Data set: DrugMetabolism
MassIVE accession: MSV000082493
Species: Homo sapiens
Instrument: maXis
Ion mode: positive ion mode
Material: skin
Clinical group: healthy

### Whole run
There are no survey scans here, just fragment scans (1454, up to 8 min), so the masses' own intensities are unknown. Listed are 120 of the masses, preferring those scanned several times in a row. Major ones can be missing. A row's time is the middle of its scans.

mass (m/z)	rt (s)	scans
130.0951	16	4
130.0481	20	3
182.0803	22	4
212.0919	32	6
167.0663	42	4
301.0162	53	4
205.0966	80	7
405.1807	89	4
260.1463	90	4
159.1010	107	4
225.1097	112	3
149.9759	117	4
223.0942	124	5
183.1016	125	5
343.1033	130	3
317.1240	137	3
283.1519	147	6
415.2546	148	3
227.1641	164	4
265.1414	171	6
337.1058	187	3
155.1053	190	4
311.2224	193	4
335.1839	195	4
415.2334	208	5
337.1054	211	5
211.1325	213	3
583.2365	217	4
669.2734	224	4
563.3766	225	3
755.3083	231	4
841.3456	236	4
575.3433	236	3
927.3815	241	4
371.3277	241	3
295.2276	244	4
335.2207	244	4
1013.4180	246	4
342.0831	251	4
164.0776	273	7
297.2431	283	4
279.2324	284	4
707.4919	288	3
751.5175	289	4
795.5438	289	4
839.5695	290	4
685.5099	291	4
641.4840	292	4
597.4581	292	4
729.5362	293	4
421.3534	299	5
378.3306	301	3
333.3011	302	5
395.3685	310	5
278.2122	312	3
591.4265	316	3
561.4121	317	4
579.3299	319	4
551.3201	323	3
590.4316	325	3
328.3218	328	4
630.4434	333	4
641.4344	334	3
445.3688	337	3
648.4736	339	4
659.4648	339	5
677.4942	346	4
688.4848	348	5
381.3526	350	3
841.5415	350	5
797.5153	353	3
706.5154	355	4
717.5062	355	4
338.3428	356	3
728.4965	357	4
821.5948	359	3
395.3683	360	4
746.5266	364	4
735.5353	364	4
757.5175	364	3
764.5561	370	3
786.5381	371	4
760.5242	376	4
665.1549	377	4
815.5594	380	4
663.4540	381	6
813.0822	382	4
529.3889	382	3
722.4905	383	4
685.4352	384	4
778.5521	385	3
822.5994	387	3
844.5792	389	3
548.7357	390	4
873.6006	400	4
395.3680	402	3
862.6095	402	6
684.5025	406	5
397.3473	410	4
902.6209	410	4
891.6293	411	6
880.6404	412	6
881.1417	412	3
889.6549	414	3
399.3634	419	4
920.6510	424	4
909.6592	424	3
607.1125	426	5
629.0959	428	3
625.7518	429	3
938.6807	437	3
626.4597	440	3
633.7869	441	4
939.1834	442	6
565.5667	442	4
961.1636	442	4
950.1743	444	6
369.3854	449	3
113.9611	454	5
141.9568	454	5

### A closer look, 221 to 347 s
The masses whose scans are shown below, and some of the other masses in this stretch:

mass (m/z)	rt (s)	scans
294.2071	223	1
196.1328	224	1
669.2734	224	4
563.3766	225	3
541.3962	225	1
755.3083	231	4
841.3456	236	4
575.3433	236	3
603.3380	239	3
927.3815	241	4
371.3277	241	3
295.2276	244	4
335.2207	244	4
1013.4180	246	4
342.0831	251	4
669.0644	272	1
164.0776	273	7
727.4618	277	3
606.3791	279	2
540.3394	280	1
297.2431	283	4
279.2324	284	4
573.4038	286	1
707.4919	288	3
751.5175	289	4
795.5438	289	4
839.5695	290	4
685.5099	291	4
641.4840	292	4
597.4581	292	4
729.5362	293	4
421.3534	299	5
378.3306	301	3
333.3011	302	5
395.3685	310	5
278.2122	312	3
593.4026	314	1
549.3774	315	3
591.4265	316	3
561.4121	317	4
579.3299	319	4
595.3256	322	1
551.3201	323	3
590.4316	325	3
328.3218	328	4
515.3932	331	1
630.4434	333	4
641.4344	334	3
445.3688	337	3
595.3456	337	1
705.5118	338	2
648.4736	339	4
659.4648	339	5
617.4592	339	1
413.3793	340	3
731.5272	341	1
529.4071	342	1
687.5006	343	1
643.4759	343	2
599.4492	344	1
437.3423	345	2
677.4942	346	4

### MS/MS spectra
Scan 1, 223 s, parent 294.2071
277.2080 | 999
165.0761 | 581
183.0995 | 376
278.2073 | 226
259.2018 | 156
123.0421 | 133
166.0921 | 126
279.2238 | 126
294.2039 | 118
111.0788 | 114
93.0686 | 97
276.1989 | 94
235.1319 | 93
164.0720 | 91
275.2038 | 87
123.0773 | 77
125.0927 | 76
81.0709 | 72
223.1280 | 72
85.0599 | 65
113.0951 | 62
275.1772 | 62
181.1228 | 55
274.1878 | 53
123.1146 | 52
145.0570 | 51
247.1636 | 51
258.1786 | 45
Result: Tentative composition C17H28NO3+. A better scan would help confirm this.

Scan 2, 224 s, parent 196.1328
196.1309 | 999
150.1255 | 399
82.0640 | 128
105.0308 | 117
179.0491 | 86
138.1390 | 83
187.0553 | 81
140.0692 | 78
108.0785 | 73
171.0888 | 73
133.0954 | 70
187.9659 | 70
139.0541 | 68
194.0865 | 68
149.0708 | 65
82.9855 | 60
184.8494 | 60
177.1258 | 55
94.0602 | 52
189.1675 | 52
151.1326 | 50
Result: Composition C11H18NO2+; not identified further.

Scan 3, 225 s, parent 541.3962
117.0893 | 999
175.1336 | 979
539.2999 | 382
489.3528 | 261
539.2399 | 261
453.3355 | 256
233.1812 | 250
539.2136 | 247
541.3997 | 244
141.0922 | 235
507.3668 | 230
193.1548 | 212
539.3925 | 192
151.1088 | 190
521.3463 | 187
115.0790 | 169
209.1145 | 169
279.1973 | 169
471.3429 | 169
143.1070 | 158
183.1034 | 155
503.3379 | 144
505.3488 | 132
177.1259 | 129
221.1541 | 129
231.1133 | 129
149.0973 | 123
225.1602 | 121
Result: Tentative composition C27H57O10+. A better scan would help confirm this.

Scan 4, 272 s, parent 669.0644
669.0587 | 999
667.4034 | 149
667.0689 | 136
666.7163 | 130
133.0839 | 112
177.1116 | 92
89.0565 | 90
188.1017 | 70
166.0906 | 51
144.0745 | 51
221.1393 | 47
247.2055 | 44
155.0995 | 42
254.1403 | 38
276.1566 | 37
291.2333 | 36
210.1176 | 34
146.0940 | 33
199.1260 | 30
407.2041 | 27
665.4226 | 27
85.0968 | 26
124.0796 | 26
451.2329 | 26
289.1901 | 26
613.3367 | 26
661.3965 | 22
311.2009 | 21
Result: Small ions: 144.0745 C5H10N3O2+.

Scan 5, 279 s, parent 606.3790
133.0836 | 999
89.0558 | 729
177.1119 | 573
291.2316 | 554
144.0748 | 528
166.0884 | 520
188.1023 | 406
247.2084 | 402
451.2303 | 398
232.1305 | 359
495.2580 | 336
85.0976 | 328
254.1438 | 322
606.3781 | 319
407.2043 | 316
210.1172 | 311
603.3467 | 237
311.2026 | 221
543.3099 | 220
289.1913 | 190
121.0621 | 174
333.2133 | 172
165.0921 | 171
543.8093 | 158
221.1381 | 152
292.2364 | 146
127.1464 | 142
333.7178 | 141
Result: Small ions: 144.0748 C5H10N3O2+, 127.1464 C9H19+.

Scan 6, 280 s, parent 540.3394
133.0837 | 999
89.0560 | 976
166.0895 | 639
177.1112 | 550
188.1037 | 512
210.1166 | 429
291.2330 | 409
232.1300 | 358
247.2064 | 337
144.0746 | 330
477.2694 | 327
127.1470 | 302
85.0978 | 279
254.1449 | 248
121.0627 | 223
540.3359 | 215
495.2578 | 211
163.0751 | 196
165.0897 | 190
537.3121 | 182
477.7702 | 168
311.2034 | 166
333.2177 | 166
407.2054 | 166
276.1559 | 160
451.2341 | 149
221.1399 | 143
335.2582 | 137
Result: Small ions: 144.0746 C5H10N3O2+, 127.1470 C9H19+.

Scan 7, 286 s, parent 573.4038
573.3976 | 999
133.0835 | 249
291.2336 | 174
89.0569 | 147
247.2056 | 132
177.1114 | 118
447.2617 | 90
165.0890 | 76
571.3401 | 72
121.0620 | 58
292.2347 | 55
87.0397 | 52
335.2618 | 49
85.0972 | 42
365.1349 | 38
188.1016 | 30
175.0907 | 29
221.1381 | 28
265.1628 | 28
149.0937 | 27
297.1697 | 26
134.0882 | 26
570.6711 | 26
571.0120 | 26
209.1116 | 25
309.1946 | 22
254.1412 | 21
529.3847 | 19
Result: Tentative composition C31H57O9+. A better scan would help confirm this.

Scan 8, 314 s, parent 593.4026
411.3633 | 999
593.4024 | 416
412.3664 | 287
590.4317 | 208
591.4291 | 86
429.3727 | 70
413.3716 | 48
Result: Candidate ion formulas, none certain: C34H57O8+, score 0.23.

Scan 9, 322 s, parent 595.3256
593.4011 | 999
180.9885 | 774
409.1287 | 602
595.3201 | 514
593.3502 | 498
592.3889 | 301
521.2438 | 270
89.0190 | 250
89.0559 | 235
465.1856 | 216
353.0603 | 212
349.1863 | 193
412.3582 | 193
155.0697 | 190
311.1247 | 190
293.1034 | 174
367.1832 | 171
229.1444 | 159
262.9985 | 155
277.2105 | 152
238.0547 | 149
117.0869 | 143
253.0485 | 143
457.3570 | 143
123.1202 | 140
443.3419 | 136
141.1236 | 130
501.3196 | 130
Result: Not annotated.

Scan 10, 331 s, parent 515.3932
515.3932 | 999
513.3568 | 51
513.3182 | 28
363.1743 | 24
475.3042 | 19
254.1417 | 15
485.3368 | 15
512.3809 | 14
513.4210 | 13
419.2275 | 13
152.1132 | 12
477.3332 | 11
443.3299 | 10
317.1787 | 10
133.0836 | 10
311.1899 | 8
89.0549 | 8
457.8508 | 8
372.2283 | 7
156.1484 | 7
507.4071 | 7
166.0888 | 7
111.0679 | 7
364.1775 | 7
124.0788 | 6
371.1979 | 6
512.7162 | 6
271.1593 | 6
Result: Composition C27H56NaO7+; not identified further. This ion alone may not settle the call.

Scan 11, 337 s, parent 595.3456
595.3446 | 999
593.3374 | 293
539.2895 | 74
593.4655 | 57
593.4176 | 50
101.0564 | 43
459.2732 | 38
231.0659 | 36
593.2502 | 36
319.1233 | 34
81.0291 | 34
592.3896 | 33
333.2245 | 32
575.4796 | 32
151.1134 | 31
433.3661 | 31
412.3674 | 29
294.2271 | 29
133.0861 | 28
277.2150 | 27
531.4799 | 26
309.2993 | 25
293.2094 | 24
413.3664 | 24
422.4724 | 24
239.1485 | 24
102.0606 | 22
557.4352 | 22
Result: Tentative composition C30H52NaO10+. This ion alone may not settle the call.

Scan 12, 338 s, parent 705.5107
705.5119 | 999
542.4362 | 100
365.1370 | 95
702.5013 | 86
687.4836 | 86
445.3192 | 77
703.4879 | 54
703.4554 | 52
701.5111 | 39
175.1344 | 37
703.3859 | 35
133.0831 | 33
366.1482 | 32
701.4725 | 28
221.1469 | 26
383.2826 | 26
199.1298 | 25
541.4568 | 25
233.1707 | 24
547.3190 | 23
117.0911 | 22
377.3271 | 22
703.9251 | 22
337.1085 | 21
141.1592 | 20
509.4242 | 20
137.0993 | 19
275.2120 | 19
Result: Tentative composition C36H74NaO11+. This ion alone may not settle the call.

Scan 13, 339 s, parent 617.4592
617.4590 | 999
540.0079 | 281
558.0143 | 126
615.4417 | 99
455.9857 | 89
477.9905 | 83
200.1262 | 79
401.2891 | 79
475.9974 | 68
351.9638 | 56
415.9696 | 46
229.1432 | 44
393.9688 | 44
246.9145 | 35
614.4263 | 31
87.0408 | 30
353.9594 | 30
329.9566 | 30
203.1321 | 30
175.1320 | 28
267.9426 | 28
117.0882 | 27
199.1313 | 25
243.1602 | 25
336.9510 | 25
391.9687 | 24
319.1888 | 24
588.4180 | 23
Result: Composition C32H66NaO9+; not identified further. This ion alone may not settle the call.

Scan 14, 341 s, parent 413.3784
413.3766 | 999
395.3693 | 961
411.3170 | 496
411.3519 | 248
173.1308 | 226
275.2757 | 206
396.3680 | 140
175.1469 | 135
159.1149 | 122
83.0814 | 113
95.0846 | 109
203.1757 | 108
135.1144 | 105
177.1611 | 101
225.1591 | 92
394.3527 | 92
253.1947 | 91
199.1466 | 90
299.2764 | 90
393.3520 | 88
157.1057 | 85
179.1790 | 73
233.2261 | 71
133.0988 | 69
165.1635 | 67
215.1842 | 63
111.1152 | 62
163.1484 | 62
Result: Tentative composition C29H49O+. (p = 0.59).
Peaks:
413.3766 = C29H49O+ (precursor)
395.3693 = C29H47+ (H2O lost)
233.2261 = C17H29+
199.1466 = C15H19+
179.1790 = C13H23+
177.1611 = C13H21+
175.1469 = C13H19+
173.1308 = C13H17+
165.1635 = C12H21+
163.1484 = C12H19+
159.1149 = C12H15+
111.1152 = C8H15+
95.0846 = C7H11+
Ranked candidates for C29H48O [M+H]+:
4,4-dimethyl-8,14-cholestadien-3beta-ol, CC(C)CCCC(C)C1CC=C2C3=C(CCC21C)C1(C)CCC(O)C(C)(C)C1CC3 0.05
CCC(CCC(C)C1CCC2C3C=CC4(O)CC=CCC4(C)C3CCC12C)C(C)C 0.04
CC(CO)=C(C)CCC(C)C1CCC2C3=C(CCC21C)C1(C)CCCC(C)C1CC3 0.03
not listed 0.88

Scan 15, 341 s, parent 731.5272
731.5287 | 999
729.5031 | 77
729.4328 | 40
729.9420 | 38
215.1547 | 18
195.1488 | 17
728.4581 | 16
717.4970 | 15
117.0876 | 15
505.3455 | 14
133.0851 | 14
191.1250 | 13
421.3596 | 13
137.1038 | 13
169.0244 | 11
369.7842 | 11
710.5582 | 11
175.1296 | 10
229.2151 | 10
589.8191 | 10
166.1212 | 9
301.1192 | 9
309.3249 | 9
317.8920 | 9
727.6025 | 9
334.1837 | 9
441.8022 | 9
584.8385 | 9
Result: Tentative composition C38H76NaO11+. This ion alone may not settle the call.

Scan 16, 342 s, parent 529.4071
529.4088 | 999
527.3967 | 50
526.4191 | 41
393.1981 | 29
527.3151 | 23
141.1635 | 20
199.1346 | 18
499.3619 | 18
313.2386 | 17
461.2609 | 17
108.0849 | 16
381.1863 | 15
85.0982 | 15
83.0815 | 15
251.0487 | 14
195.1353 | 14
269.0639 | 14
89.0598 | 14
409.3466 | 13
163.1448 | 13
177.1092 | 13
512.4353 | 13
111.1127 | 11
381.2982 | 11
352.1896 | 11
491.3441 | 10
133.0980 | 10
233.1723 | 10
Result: Composition C28H58NaO7+; not identified further. This ion alone may not settle the call.

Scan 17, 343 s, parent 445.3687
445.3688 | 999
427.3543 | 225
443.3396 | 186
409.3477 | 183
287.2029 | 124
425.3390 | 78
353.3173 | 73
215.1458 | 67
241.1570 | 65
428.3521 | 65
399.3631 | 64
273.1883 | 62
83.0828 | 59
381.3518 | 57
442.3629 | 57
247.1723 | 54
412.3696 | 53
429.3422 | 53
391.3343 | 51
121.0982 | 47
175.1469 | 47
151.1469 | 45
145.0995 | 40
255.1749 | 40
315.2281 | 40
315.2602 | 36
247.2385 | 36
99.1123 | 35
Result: Tentative composition C29H49O3+.

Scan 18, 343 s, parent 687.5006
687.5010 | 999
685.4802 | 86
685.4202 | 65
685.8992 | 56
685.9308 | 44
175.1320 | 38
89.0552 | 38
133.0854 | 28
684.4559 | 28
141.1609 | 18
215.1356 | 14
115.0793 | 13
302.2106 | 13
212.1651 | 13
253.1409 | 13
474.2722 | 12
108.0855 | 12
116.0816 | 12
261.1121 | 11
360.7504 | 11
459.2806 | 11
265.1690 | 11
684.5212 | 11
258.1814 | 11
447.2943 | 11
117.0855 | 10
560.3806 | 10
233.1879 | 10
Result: Tentative composition C36H72NaO10+. This ion alone may not settle the call.

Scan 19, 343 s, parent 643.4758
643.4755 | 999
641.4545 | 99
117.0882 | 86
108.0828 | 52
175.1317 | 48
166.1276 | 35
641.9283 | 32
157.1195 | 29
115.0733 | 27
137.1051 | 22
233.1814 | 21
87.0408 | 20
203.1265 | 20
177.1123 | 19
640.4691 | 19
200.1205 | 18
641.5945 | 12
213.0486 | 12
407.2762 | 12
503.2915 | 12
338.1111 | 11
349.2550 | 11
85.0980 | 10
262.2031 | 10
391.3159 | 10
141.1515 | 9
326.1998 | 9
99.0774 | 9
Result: Composition C36H67O9+; not identified further. A better scan would help confirm this.

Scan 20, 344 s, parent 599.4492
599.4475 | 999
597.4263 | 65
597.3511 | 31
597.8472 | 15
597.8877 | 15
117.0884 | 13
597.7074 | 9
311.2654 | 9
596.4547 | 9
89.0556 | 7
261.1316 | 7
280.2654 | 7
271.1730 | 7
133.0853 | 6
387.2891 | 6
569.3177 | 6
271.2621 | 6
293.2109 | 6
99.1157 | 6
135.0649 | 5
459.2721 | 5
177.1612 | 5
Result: Tentative composition C32H64NaO8+. This ion alone may not settle the call.

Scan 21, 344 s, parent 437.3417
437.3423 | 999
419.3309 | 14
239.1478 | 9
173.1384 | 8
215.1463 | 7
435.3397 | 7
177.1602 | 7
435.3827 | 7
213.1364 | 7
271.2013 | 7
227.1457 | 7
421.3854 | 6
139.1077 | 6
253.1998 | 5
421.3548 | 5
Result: Tentative composition C30H45O2+. A better scan would help confirm this.

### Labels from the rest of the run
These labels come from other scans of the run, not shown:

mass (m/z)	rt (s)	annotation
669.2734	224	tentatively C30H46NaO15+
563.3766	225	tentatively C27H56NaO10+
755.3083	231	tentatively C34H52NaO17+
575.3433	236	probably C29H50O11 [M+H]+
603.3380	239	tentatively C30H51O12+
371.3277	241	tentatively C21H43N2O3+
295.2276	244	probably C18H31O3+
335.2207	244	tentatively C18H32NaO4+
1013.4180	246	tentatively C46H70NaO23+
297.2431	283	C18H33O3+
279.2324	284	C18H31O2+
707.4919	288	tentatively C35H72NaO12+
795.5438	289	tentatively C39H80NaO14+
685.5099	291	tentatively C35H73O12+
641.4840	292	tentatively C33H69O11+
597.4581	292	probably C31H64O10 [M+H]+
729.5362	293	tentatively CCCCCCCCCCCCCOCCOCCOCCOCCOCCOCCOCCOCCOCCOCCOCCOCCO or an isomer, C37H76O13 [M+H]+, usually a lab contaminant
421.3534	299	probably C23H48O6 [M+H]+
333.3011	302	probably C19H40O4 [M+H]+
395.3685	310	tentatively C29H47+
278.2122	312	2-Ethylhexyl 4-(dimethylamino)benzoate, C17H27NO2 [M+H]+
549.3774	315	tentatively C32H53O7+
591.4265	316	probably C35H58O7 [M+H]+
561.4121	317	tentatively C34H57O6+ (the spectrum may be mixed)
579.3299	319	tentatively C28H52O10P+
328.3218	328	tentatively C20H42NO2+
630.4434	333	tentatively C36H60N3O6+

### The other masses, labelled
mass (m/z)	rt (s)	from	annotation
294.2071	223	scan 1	tentatively C17H28NO3+
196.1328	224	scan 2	probably C11H18NO2+
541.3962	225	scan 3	tentatively C27H57O10+
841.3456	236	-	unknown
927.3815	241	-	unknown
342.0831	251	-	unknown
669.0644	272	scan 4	unknown
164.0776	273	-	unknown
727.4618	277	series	probably a PEG-type polymer or detergent, in a series with steps of C2H4O
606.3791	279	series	probably a PEG-type polymer or detergent, in a series with steps of C2H4O
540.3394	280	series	probably a PEG-type polymer or detergent, in a series with steps of C2H4O
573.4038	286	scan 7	tentatively C31H57O9+
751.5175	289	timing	probably [M+Na]+ of the molecule that gives 729.5362 (C37H76O13), usually a lab contaminant
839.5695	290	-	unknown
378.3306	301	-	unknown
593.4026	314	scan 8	unknown
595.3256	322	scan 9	unknown
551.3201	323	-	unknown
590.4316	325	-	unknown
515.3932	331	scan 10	probably C27H56NaO7+
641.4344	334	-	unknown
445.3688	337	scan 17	tentatively C29H49O3+
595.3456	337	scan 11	tentatively C30H52NaO10+
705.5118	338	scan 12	tentatively C36H74NaO11+
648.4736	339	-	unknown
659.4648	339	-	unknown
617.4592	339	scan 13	probably C32H66NaO9+
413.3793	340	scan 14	tentatively C29H49O+
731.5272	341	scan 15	tentatively C38H76NaO11+
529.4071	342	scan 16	probably C28H58NaO7+
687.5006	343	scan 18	tentatively C36H72NaO10+
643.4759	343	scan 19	probably C36H67O9+
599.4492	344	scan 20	tentatively C32H64NaO8+
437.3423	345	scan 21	tentatively C30H45O2+
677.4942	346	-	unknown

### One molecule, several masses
- At 293 s, 2 masses probably come from one molecule, tentatively CCCCCCCCCCCCCOCCOCCOCCOCCOCCOCCOCCOCCOCCOCCOCCOCCO or an isomer (C37H76O13), usually a lab contaminant: 729.5362 [M+H]+ and 751.5175 [M+Na]+.